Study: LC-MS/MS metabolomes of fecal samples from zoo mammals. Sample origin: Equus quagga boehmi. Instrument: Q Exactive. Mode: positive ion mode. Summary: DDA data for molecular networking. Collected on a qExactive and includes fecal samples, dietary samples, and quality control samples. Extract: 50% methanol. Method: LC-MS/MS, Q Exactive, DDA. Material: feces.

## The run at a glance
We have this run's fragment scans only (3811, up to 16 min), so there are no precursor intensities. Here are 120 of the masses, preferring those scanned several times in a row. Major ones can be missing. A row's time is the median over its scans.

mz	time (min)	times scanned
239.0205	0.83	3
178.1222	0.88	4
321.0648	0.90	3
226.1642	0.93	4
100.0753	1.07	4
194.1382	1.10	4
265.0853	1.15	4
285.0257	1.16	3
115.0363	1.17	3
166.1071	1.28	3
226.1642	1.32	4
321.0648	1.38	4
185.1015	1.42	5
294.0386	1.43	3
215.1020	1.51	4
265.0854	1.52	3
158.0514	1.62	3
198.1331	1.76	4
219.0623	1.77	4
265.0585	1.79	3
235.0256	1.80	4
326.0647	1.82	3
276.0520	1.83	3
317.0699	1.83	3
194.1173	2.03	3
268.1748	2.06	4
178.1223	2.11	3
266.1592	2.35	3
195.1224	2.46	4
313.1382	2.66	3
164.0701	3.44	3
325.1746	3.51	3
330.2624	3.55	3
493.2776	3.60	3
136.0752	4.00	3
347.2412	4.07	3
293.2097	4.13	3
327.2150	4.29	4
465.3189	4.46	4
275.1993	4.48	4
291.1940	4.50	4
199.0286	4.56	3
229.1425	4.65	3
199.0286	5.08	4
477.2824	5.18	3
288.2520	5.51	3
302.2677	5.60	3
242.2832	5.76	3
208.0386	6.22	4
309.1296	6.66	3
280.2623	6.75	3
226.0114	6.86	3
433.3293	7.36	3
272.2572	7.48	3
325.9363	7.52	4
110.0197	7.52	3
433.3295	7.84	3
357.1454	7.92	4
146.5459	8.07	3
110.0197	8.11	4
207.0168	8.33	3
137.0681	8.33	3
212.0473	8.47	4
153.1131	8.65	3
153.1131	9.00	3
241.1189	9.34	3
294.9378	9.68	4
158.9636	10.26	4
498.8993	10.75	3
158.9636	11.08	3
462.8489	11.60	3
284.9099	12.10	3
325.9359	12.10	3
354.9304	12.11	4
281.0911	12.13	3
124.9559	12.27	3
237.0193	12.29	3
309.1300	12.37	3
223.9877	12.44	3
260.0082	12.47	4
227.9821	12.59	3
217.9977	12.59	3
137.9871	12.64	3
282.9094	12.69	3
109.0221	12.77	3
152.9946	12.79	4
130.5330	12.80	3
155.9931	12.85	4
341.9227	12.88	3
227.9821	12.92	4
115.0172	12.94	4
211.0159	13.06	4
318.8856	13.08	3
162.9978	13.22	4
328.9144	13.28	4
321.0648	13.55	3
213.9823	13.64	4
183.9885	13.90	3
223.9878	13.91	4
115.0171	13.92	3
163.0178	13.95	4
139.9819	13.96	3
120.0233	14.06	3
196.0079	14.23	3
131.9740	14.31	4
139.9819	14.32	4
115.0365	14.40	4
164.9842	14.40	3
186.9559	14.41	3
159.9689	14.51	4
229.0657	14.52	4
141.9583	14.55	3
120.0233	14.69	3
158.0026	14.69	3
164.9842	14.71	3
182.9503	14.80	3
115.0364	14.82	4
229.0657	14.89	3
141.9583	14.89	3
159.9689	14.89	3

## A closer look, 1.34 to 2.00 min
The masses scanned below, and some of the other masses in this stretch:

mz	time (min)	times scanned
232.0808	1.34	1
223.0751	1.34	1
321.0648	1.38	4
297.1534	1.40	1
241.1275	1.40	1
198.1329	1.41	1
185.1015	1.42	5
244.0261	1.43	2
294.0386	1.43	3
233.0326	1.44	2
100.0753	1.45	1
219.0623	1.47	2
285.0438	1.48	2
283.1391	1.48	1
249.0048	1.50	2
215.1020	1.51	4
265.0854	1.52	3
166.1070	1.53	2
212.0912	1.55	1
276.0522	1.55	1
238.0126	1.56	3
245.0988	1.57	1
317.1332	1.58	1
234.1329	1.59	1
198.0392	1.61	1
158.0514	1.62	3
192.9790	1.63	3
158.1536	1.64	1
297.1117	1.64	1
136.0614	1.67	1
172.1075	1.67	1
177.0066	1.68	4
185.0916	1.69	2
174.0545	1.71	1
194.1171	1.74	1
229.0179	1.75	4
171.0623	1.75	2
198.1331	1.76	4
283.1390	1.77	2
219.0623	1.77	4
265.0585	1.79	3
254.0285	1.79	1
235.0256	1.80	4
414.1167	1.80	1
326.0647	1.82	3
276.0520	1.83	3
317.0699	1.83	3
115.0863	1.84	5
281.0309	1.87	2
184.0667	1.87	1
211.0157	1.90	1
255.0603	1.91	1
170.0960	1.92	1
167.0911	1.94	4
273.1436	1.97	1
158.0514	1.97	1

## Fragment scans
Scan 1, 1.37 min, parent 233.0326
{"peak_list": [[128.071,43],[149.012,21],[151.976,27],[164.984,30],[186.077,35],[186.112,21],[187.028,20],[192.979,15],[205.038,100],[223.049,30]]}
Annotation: Probably not a sample metabolite as such: iron adduct ion, FeC5H13N4O3+.

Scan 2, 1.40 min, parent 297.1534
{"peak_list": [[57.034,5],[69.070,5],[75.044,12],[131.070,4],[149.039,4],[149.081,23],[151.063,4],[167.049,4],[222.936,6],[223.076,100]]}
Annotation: Tentative composition C12H25O8+. Much of the strong signal is not assigned to this ion.

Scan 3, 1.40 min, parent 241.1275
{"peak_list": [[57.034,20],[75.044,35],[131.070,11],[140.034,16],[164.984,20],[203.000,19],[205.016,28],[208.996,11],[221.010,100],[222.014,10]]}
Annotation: Ion C9H21O7+, likely [M+H]+ of C9H20O7; structure open. Much of the strong signal is not assigned to this ion.

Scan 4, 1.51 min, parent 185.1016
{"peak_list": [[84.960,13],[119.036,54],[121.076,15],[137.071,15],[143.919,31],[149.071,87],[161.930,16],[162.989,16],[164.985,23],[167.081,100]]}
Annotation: Low-mass fragments fit 137.071 C7H9N2O+.

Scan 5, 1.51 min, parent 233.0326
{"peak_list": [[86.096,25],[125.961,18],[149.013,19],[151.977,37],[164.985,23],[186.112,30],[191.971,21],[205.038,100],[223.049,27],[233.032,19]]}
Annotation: Probably not a sample metabolite as such: iron adduct ion, FeC5H13N4O3+.

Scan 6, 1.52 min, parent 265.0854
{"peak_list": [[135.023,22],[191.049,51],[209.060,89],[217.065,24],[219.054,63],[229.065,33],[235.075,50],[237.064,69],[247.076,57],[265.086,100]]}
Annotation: Probably not a sample metabolite as such: calcium adduct ion, CaC12H16N3Na+.

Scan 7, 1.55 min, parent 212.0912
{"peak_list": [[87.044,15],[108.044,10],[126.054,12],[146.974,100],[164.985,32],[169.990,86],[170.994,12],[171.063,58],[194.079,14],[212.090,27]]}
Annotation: The ion is C10H14NO4+. A better scan would help confirm this. Much of the strong signal is not assigned to this ion.

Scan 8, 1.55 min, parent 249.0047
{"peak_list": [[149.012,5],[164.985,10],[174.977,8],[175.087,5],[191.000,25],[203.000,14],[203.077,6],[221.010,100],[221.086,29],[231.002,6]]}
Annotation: Mass differences fit CO to 221.010, CH2O2 to 203.000.

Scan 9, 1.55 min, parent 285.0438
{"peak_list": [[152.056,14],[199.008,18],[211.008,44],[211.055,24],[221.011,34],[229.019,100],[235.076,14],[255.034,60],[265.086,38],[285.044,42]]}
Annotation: Mass differences fit CH2O to 255.034. Candidate ion formulas, none certain: C8H13O11+ 0.36.

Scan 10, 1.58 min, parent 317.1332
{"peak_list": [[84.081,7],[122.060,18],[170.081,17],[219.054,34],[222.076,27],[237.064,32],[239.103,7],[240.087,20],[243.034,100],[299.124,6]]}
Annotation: Tentative composition C13H21N2O7+.

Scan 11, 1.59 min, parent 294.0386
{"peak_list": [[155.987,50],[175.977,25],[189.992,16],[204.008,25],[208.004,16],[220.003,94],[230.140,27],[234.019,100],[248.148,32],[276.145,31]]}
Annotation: Probably not a sample metabolite as such: iron adduct ion, FeC9H18O7+. A better scan would help confirm this.

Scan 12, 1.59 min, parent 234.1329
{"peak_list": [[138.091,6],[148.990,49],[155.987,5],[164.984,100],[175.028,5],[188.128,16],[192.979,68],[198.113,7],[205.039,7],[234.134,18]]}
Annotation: Tentative composition C10H20NO5+. Much of the strong signal is not assigned to this ion.

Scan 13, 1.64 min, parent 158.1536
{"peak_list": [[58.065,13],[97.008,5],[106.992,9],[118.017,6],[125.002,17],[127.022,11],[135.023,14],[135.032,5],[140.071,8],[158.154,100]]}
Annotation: Tentative composition C9H20NO+. A better scan would help confirm this.

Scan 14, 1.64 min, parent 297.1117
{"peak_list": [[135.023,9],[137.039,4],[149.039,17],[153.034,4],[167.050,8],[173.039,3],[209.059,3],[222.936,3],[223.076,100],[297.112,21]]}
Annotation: Candidate ion formulas, none certain: C18H17O4+ 0.64. Assuming C18H17O4+: fragments: 223.076 C15H11O2+, 167.050 C12H7O+.

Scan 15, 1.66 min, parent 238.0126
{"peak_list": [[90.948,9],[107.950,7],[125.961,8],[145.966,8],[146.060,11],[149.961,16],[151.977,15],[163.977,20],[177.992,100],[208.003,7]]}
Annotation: Likely inorganic or metal-containing ion.

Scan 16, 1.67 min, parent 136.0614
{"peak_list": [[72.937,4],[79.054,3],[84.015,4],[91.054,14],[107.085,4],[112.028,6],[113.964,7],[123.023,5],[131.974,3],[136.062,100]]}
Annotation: Tentative composition C5H6N5+.

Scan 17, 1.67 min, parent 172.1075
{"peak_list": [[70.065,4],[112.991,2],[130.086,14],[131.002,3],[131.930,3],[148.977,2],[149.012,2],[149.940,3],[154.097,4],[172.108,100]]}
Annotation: Tentative composition C7H14N3O2+. Another ion of the same compound would help confirm this.
Peak formulas, by exact mass: 70.065 C4H8N+ | 130.086 C6H12NO2+ | 154.097 C7H12N3O+ | 172.108 C7H14N3O2+ precursor

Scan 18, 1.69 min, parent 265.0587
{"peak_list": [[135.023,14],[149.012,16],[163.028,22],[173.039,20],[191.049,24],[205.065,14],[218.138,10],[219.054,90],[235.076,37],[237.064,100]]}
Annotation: Probably not a sample metabolite as such: calcium adduct ion, CaC8H17O7+.

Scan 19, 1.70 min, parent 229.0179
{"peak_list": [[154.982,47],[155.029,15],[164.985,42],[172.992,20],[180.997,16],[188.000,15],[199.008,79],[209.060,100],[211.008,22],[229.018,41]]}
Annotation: Mass differences fit H2O to 211.008, CH2O to 199.008.

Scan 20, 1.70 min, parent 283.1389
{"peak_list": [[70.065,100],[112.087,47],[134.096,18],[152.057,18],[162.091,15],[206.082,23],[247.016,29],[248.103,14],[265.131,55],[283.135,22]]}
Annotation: Tentative composition C12H19N4O4+.
Peak formulas, by exact mass: 70.065 C4H8N+ | 112.087 C5H10N3+ | 134.096 C9H12N+ | 162.091 C10H12NO+ | 206.082 C11H12NO3+ | 248.103 C12H14N3O3+

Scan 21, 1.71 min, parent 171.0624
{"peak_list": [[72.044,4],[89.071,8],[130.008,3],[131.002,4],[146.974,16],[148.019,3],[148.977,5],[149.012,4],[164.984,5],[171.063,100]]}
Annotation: The ion is C6H12NaO4+. Another ion of the same compound would help confirm this.

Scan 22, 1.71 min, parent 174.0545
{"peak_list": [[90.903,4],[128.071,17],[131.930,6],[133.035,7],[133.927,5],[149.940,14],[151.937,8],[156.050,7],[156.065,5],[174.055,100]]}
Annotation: Tentative composition C10H8NO2+. The call may need more than this one scan.

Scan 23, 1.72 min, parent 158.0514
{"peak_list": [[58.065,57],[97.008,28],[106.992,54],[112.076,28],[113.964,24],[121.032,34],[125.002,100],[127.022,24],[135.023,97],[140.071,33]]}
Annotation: Low-mass fragments fit 112.076 C6H10NO+.

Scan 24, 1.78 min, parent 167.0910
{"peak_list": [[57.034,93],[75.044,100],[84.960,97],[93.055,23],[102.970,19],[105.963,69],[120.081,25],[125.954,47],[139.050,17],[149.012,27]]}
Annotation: Low-mass fragments fit 93.055 C3H9O3+, 75.044 C3H7O2+.

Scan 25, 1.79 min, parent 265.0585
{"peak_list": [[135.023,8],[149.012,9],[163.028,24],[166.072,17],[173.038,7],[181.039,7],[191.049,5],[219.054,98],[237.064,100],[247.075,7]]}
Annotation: Likely metal adduct ion.

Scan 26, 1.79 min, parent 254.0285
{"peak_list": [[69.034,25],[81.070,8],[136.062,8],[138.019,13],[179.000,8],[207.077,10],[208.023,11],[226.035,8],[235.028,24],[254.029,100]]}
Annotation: Mass differences fit CO to 226.035, CH2O2 to 208.023. Low-mass fragments fit 69.034 C4H5O+.

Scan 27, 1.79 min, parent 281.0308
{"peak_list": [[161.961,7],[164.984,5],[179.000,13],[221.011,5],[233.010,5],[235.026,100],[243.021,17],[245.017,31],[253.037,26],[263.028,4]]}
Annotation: Mass differences fit CO to 253.037, CH2O2 to 235.026.

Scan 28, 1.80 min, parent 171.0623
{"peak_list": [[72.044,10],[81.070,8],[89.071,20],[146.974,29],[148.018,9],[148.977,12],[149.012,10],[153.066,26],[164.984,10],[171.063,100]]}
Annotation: The ion is C6H12NaO4+. Another ion of the same compound would help confirm this.

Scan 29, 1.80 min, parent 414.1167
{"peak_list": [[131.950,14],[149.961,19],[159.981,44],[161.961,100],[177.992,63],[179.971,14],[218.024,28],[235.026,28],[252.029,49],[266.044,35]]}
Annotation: Probably not a sample metabolite as such: iron adduct ion, FeC14H30O10+.

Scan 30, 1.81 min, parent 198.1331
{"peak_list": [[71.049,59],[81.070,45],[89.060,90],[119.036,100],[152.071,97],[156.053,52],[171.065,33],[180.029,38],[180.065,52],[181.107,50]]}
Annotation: Ion C7H20NO5+, likely [M+NH4]+ of C7H16O5; structure open.

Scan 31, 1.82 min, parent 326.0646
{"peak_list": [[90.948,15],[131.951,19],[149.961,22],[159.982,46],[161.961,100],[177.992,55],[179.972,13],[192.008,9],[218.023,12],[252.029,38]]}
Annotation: Probably not a sample metabolite as such: iron adduct ion, FeC10H22O8+.

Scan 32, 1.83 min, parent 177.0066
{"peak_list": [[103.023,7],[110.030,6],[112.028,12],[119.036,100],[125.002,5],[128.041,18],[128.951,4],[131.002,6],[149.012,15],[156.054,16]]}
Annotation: Likely metal adduct ion. A better scan would help confirm this.

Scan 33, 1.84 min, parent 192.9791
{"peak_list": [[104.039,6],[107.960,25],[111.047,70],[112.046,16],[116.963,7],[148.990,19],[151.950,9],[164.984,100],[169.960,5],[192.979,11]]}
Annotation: Likely inorganic or metal-containing ion. A better scan would help confirm this.

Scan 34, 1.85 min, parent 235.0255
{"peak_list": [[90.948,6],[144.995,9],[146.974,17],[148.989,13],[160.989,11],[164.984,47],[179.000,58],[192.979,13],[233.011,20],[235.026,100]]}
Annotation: Probably not a sample metabolite as such: iron adduct ion, FeC7H15O5+.

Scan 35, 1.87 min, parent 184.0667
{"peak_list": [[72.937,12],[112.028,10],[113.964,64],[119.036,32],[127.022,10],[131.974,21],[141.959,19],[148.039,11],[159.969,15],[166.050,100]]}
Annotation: No confident match or formula.

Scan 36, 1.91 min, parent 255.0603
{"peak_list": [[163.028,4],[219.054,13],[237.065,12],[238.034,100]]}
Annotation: Tentative composition C10H11N2O6+.
Peak formulas, by exact mass: 238.034 C10H8NO6+

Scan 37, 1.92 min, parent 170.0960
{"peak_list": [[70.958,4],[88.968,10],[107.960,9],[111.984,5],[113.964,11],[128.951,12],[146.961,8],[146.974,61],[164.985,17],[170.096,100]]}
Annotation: Tentative composition C12H12N+.

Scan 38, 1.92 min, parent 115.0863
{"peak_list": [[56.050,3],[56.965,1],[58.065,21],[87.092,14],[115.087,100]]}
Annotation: Tentatively 1,3-Dimethyl-2-imidazolidinone, CN1CCN(C)C1=O (C5H10N2O, [M+H]+).
Candidates for C5H10N2O [M+H]+, with the chance of each: 1,3-Dimethyl-2-imidazolidinone, CN1CCN(C)C1=O, p=68% | 1-methylpiperazin-2-one, CN1CCNCC1=O, p=7% | not listed, p=25%
Peak formulas, by exact mass: 56.050 C3H6N+ | 58.065 C3H8N+ | 87.092 C4H11N2+ | 115.087 C5H11N2O+ precursor

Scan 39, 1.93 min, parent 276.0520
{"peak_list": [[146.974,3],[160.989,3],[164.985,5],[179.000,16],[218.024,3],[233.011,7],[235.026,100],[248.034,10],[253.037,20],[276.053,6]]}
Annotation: Likely metal adduct ion.

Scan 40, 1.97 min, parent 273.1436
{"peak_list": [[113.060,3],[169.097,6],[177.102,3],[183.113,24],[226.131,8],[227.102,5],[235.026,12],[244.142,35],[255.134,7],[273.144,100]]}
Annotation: Ion C12H21N2O5+, likely [M+H]+ of C12H20N2O5; structure open.
Peak formulas, by exact mass: 113.060 C6H9O2+ | 169.097 C8H13N2O2+ | 177.102 C10H13N2O+ | 183.113 C9H15N2O2+ | 226.131 C11H18N2O3+• | 227.102 C10H15N2O4+ | 255.134 C12H19N2O4+ | 273.144 C12H21N2O5+ precursor

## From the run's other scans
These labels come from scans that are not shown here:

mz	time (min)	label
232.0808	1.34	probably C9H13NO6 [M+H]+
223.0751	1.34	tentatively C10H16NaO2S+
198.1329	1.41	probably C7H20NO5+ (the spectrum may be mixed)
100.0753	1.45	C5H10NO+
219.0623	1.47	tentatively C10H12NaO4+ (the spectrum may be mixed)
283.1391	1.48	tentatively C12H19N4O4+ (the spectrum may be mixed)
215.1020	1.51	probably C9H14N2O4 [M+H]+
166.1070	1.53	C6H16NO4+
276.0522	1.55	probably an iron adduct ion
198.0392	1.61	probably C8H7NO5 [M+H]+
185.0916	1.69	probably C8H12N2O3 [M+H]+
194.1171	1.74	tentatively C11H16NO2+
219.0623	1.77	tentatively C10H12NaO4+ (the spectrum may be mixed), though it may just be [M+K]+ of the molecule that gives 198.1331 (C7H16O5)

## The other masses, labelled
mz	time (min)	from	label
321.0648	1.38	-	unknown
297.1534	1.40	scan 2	tentatively C12H25O8+ (the spectrum may be mixed)
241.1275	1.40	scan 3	probably C9H20O7 [M+H]+ (the spectrum may be mixed)
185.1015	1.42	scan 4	unknown
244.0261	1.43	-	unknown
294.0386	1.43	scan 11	probably an iron adduct ion
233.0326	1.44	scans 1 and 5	probably an iron adduct ion
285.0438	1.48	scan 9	unknown
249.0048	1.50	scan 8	unknown
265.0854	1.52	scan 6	probably a calcium adduct ion
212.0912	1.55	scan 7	probably C10H14NO4+ (the spectrum may be mixed)
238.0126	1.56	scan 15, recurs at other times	probably an inorganic or metal-containing ion (perhaps background, or a peak's tail)
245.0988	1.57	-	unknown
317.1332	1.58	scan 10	tentatively C13H21N2O7+
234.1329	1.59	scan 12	tentatively C10H20NO5+ (the spectrum may be mixed)
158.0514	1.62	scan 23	unknown
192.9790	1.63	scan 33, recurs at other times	probably an inorganic or metal-containing ion (perhaps background, or a peak's tail)
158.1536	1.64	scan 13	tentatively C9H20NO+
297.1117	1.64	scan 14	unknown
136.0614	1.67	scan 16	tentatively C5H6N5+
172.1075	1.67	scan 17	tentatively C7H14N3O2+
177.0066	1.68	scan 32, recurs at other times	probably a metal adduct ion (perhaps background, or a peak's tail)
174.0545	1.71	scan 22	tentatively C10H8NO2+
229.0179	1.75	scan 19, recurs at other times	unknown (perhaps background, or a peak's tail)
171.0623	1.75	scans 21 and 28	probably C6H12NaO4+
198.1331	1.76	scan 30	probably C7H16O5 [M+NH4]+
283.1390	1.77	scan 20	tentatively C12H19N4O4+
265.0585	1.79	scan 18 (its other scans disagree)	probably a calcium adduct ion
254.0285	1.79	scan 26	unknown
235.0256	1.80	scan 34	probably an iron adduct ion
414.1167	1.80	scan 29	probably an iron adduct ion
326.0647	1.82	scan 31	probably an iron adduct ion
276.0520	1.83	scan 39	probably a metal adduct ion
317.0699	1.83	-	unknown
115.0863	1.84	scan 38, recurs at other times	tentatively 1,3-Dimethyl-2-imidazolidinone, C5H10N2O [M+H]+ (perhaps background, or a peak's tail)
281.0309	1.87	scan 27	unknown
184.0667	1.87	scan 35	unknown
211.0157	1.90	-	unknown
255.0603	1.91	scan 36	tentatively C10H11N2O6+
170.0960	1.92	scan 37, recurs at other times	tentatively C12H12N+ (perhaps background, or a peak's tail)
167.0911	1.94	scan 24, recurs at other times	unknown (perhaps background, or a peak's tail)
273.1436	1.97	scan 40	probably C12H20N2O5 [M+H]+
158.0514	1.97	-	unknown